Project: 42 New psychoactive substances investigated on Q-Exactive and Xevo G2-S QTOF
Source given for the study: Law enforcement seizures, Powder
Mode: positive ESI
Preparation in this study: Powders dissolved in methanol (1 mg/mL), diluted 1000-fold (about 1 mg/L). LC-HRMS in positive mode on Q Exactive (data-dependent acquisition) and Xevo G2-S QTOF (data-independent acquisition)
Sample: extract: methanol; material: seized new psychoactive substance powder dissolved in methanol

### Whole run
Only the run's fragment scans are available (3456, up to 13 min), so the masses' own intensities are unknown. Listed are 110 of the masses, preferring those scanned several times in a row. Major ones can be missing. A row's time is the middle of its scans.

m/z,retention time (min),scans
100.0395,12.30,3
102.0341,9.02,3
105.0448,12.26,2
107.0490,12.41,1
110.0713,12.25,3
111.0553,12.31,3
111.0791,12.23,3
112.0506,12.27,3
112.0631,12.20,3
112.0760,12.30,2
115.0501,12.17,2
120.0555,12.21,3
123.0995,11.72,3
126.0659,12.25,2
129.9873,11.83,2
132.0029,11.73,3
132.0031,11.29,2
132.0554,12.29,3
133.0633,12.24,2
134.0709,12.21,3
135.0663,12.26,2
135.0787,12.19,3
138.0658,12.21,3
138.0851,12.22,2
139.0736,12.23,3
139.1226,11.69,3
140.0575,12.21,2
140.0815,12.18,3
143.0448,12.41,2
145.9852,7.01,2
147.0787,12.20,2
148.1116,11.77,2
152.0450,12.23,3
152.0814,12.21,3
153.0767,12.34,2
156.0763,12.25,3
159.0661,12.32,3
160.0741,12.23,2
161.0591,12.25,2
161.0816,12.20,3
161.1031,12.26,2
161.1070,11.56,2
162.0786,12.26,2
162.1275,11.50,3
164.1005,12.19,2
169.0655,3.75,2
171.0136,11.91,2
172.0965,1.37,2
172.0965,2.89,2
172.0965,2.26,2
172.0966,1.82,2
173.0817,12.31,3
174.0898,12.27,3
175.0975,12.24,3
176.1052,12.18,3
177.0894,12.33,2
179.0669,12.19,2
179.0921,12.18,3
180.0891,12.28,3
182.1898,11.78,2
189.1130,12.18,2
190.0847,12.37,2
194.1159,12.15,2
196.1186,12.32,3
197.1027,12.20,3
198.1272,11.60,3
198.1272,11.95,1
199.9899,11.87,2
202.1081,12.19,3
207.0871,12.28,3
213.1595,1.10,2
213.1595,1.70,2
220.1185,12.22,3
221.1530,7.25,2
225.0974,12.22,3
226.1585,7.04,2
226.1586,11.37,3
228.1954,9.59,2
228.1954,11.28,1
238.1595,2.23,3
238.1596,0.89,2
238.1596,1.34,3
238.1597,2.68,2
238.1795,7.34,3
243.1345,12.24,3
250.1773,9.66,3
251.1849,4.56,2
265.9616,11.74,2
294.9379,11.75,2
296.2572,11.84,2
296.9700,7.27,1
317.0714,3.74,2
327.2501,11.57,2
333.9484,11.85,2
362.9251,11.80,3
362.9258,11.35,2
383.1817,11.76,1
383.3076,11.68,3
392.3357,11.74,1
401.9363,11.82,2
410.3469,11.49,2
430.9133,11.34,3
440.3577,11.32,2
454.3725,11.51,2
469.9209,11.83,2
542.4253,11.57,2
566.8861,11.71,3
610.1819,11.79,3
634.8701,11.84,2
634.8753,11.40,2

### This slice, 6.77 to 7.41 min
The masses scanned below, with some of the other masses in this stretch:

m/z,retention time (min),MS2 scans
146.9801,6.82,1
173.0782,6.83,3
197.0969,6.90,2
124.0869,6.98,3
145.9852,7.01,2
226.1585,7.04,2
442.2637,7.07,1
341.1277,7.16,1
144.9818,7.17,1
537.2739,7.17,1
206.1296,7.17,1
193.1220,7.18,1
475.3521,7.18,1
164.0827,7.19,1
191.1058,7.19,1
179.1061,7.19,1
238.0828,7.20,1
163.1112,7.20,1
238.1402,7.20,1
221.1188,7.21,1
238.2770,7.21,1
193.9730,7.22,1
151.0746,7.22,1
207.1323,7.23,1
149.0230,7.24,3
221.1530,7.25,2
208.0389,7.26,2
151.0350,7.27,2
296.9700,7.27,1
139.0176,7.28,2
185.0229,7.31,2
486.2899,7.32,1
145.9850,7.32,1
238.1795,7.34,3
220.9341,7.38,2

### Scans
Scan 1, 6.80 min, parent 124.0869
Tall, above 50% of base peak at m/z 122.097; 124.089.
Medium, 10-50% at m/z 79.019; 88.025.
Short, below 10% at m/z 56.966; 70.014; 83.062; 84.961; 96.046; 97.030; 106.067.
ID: Ion formula probably C6H10N3+.

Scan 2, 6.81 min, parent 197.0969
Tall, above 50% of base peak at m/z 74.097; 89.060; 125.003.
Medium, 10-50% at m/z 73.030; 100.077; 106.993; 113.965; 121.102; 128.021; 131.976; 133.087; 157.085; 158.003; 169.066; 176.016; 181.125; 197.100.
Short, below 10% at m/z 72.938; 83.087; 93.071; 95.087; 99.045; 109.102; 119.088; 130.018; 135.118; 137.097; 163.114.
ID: Precursor loses C2H4 to 169.066. By mass alone: 135.118 C10H15+, 121.102 C9H13+, 109.102 C8H13+, 93.071 C7H9+, 89.060 C4H9O2+, 74.097 C4H12N+.

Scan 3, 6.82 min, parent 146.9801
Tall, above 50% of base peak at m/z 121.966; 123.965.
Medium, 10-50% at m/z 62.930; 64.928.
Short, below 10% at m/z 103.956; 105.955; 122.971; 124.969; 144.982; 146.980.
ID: Likely inorganic or metal-containing ion. Confidence 0.80.

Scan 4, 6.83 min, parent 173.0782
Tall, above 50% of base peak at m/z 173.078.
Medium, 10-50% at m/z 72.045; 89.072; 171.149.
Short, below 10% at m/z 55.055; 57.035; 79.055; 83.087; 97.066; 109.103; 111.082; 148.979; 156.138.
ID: Composition C6H14NaO4+; not identified further. This ion alone may not settle the call.

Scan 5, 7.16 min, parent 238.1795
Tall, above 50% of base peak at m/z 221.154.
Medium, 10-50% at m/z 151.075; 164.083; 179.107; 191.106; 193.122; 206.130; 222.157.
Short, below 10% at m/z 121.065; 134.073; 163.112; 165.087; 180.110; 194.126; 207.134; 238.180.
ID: Composition C14H24NO2+; not identified further. Confidence 0.95.
Assigned peaks: m/z 151.075 C9H11O2+ (C5H13N lost) | m/z 179.107 C11H15O2+ (C3H9N lost) | m/z 193.122 C12H17O2+ (C2H7N lost) | m/z 221.154 C14H21O2+ (NH3 lost) | m/z 238.180 C14H24NO2+ precursor

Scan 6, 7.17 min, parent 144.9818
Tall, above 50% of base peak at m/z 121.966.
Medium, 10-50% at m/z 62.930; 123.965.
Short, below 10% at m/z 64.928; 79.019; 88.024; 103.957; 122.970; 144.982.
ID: Likely inorganic or metal-containing ion. Confidence 0.80.

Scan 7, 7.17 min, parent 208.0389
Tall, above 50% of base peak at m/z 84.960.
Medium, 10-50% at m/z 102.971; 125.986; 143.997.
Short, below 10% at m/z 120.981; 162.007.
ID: Reads as calcium adduct ion (CaC7H10N3O2+). Confidence 0.80.

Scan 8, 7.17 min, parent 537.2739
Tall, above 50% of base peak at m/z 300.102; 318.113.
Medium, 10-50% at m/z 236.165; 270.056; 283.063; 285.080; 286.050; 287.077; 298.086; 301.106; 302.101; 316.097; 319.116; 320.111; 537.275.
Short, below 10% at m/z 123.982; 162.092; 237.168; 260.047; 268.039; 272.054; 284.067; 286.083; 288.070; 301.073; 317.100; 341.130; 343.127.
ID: Ion formula probably C26H41N4O6S+. Confidence 0.56.
Assigned peaks: m/z 162.092 C10H12NO+ | m/z 236.165 C14H22NO2+ | m/z 272.054 C18H10NS+ | m/z 288.070 C15H14NO3S+ | m/z 298.086 C12H16N3O4S+ | m/z 300.102 C12H18N3O4S+ | m/z 302.101 C16H16NO5+ | m/z 318.113 C12H20N3O5S+ | m/z 341.130 C14H21N4O4S+ (C12H20O2 lost) | m/z 537.275 C26H41N4O6S+ precursor

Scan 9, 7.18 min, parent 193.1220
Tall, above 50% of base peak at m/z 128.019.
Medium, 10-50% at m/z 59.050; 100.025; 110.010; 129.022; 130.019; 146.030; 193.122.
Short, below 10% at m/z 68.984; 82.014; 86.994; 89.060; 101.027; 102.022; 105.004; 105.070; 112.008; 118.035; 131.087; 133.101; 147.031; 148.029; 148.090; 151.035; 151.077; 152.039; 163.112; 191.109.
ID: Ion formula probably C12H17O2+. May be an in-source fragment. Some main peaks are unassigned, so the spectrum may be mixed.

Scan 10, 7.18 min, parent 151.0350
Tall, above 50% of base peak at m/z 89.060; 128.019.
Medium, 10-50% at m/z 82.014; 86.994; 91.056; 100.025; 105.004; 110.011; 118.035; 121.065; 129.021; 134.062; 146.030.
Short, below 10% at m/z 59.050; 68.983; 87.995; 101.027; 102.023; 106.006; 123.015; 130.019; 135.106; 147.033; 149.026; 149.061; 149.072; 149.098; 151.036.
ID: Reads as magnesium adduct ion (MgC5H7N2O2+). Confidence 0.79.

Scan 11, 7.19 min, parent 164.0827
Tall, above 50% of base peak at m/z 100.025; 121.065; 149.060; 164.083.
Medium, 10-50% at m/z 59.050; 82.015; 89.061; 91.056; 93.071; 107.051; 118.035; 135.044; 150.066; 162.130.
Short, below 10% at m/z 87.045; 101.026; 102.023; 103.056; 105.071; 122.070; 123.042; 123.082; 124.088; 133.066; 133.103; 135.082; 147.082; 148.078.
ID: By mass alone: 107.051 C7H7O+, 105.071 C8H9+, 103.056 C8H7+, 93.071 C7H9+, 91.056 C7H7+, 89.061 C4H9O2+, 87.045 C4H7O2+, 59.050 C3H7O+.

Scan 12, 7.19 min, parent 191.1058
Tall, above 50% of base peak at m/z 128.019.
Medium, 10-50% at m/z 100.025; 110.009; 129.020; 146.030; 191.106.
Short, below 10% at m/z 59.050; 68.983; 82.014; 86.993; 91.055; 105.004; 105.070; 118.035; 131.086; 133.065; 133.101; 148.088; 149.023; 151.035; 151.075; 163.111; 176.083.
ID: Ion formula probably C12H15O2+. May be an in-source fragment. Some main peaks are unassigned, so the spectrum may be mixed.

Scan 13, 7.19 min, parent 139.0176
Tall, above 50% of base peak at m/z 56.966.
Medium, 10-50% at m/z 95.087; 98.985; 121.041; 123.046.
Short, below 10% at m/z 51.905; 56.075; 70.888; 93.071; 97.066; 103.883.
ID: Reads as calcium adduct ion (CaC4H7N2O+). This scan alone may not settle the call. Confidence 0.90.

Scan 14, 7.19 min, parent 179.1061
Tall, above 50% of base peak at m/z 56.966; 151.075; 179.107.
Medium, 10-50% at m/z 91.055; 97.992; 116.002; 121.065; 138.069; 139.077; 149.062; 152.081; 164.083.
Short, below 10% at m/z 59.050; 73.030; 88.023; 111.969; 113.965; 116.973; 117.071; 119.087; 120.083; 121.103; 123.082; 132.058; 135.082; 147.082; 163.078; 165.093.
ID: Ion C11H15O2+, likely [M+H]+ of C11H14O2; structure open. Confidence 0.93.
Assigned peaks: m/z 59.050 C3H7O+ (C8H8O lost) | m/z 73.030 C3H5O2+ (C8H10 lost) | m/z 91.055 C7H7+ (C4H8O2 lost) | m/z 121.065 C8H9O+ (C3H6O lost) | m/z 123.082 C8H11O+ (C3H4O lost) | m/z 135.082 C9H11O+ (C2H4O lost) | m/z 139.077 C8H11O2+ (C3H4 lost) | m/z 147.082 C10H11O+ (CH4O lost) | m/z 149.062 C9H9O2+ (C2H6 lost) | m/z 151.075 C9H11O2+ (C2H4 lost) | m/z 163.078 C10H11O2+ (CH4 lost) | m/z 165.093 C10H13O2+ (CH2 lost) | m/z 179.107 C11H15O2+ precursor

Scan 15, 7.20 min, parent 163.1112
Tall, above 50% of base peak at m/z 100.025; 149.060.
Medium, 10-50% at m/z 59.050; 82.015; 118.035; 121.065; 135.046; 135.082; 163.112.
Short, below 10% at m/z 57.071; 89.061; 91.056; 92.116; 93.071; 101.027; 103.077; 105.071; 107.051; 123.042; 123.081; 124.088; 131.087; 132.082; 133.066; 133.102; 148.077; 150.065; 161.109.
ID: Ion formula probably C11H15O+. This ion alone may not settle the call. Some main peaks are unassigned, so the spectrum may be mixed.

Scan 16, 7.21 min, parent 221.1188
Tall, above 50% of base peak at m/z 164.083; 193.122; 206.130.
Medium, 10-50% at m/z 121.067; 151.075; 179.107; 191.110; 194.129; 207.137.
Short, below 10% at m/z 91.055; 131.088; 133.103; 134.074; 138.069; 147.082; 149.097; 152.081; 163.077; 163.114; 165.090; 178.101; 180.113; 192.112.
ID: Precursor loses CH2O to 191.110. By mass alone: 91.055 C7H7+.

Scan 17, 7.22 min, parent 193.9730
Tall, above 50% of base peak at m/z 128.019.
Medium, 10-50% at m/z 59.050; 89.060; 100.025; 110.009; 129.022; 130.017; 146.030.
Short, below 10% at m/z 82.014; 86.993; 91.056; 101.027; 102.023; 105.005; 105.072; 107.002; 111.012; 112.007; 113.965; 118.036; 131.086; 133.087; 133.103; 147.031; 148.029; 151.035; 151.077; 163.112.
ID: Not annotated.

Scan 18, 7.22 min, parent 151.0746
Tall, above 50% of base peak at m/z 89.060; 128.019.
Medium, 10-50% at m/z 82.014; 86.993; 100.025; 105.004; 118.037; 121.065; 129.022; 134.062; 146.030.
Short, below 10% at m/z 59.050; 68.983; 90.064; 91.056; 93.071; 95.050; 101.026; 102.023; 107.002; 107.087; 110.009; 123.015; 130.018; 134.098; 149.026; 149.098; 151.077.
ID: Ion formula probably C9H11O2+. Some main peaks are unassigned, so the spectrum may be mixed.

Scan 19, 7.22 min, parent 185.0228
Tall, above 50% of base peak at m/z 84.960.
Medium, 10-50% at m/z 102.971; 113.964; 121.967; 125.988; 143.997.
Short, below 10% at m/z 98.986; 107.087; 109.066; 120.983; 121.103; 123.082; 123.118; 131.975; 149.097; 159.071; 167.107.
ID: Reads as calcium adduct ion (CaC6H8N3Na+). Confidence 0.73.

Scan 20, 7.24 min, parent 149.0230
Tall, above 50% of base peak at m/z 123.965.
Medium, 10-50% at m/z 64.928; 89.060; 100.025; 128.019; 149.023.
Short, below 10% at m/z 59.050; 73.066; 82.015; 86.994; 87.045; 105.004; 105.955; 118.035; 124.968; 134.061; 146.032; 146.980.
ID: Ion formula probably C8H5O3+. This spectrum alone may not be enough to confirm it. Some main peaks are unassigned, so the spectrum may be mixed.

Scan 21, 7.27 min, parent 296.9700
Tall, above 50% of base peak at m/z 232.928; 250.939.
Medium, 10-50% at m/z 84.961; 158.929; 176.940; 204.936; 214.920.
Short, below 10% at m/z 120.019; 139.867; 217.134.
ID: Likely inorganic or metal-containing ion. Confidence 0.80.

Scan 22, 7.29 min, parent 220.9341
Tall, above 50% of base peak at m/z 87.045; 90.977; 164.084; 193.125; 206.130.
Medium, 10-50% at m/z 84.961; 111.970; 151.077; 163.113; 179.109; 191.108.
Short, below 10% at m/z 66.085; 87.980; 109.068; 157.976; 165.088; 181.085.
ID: Not annotated.

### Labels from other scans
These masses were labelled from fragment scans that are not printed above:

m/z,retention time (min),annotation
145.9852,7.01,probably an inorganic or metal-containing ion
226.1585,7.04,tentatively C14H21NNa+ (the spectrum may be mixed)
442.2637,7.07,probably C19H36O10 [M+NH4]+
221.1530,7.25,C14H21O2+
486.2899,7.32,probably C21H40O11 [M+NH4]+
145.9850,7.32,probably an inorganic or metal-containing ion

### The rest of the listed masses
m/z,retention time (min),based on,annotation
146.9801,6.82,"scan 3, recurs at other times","probably an inorganic or metal-containing ion (perhaps background, or a peak's tail)"
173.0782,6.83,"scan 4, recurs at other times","probably C6H14NaO4+ (perhaps background, or a peak's tail)"
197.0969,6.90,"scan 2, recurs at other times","not assigned (perhaps background, or a peak's tail)"
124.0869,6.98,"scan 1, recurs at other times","tentatively C6H10N3+ (perhaps background, or a peak's tail)"
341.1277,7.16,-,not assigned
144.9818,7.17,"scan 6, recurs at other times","probably an inorganic or metal-containing ion (perhaps background, or a peak's tail)"
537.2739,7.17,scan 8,tentatively C26H41N4O6S+
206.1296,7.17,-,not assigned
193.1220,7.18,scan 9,tentatively C12H17O2+ (the spectrum may be mixed)
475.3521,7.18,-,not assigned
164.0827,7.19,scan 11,not assigned
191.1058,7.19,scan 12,tentatively C12H15O2+ (the spectrum may be mixed)
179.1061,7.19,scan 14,probably C11H14O2 [M+H]+
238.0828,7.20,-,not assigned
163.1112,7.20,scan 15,tentatively C11H15O+ (the spectrum may be mixed)
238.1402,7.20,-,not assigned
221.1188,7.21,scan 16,not assigned
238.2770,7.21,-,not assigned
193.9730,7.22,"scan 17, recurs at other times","not assigned (perhaps background, or a peak's tail)"
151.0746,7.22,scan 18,tentatively C9H11O2+ (the spectrum may be mixed)
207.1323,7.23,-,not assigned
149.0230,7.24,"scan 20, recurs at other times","tentatively C8H5O3+ (the spectrum may be mixed) (perhaps background, or a peak's tail)"
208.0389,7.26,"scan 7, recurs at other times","probably a calcium adduct ion (perhaps background, or a peak's tail)"
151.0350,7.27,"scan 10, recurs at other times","probably a magnesium adduct ion (perhaps background, or a peak's tail)"
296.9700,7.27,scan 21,probably an inorganic or metal-containing ion
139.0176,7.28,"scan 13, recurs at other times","probably a calcium adduct ion (perhaps background, or a peak's tail)"
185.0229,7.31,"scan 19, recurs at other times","probably a calcium adduct ion (perhaps background, or a peak's tail)"
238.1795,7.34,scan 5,C14H24NO2+
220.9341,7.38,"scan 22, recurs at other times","not assigned (perhaps background, or a peak's tail)"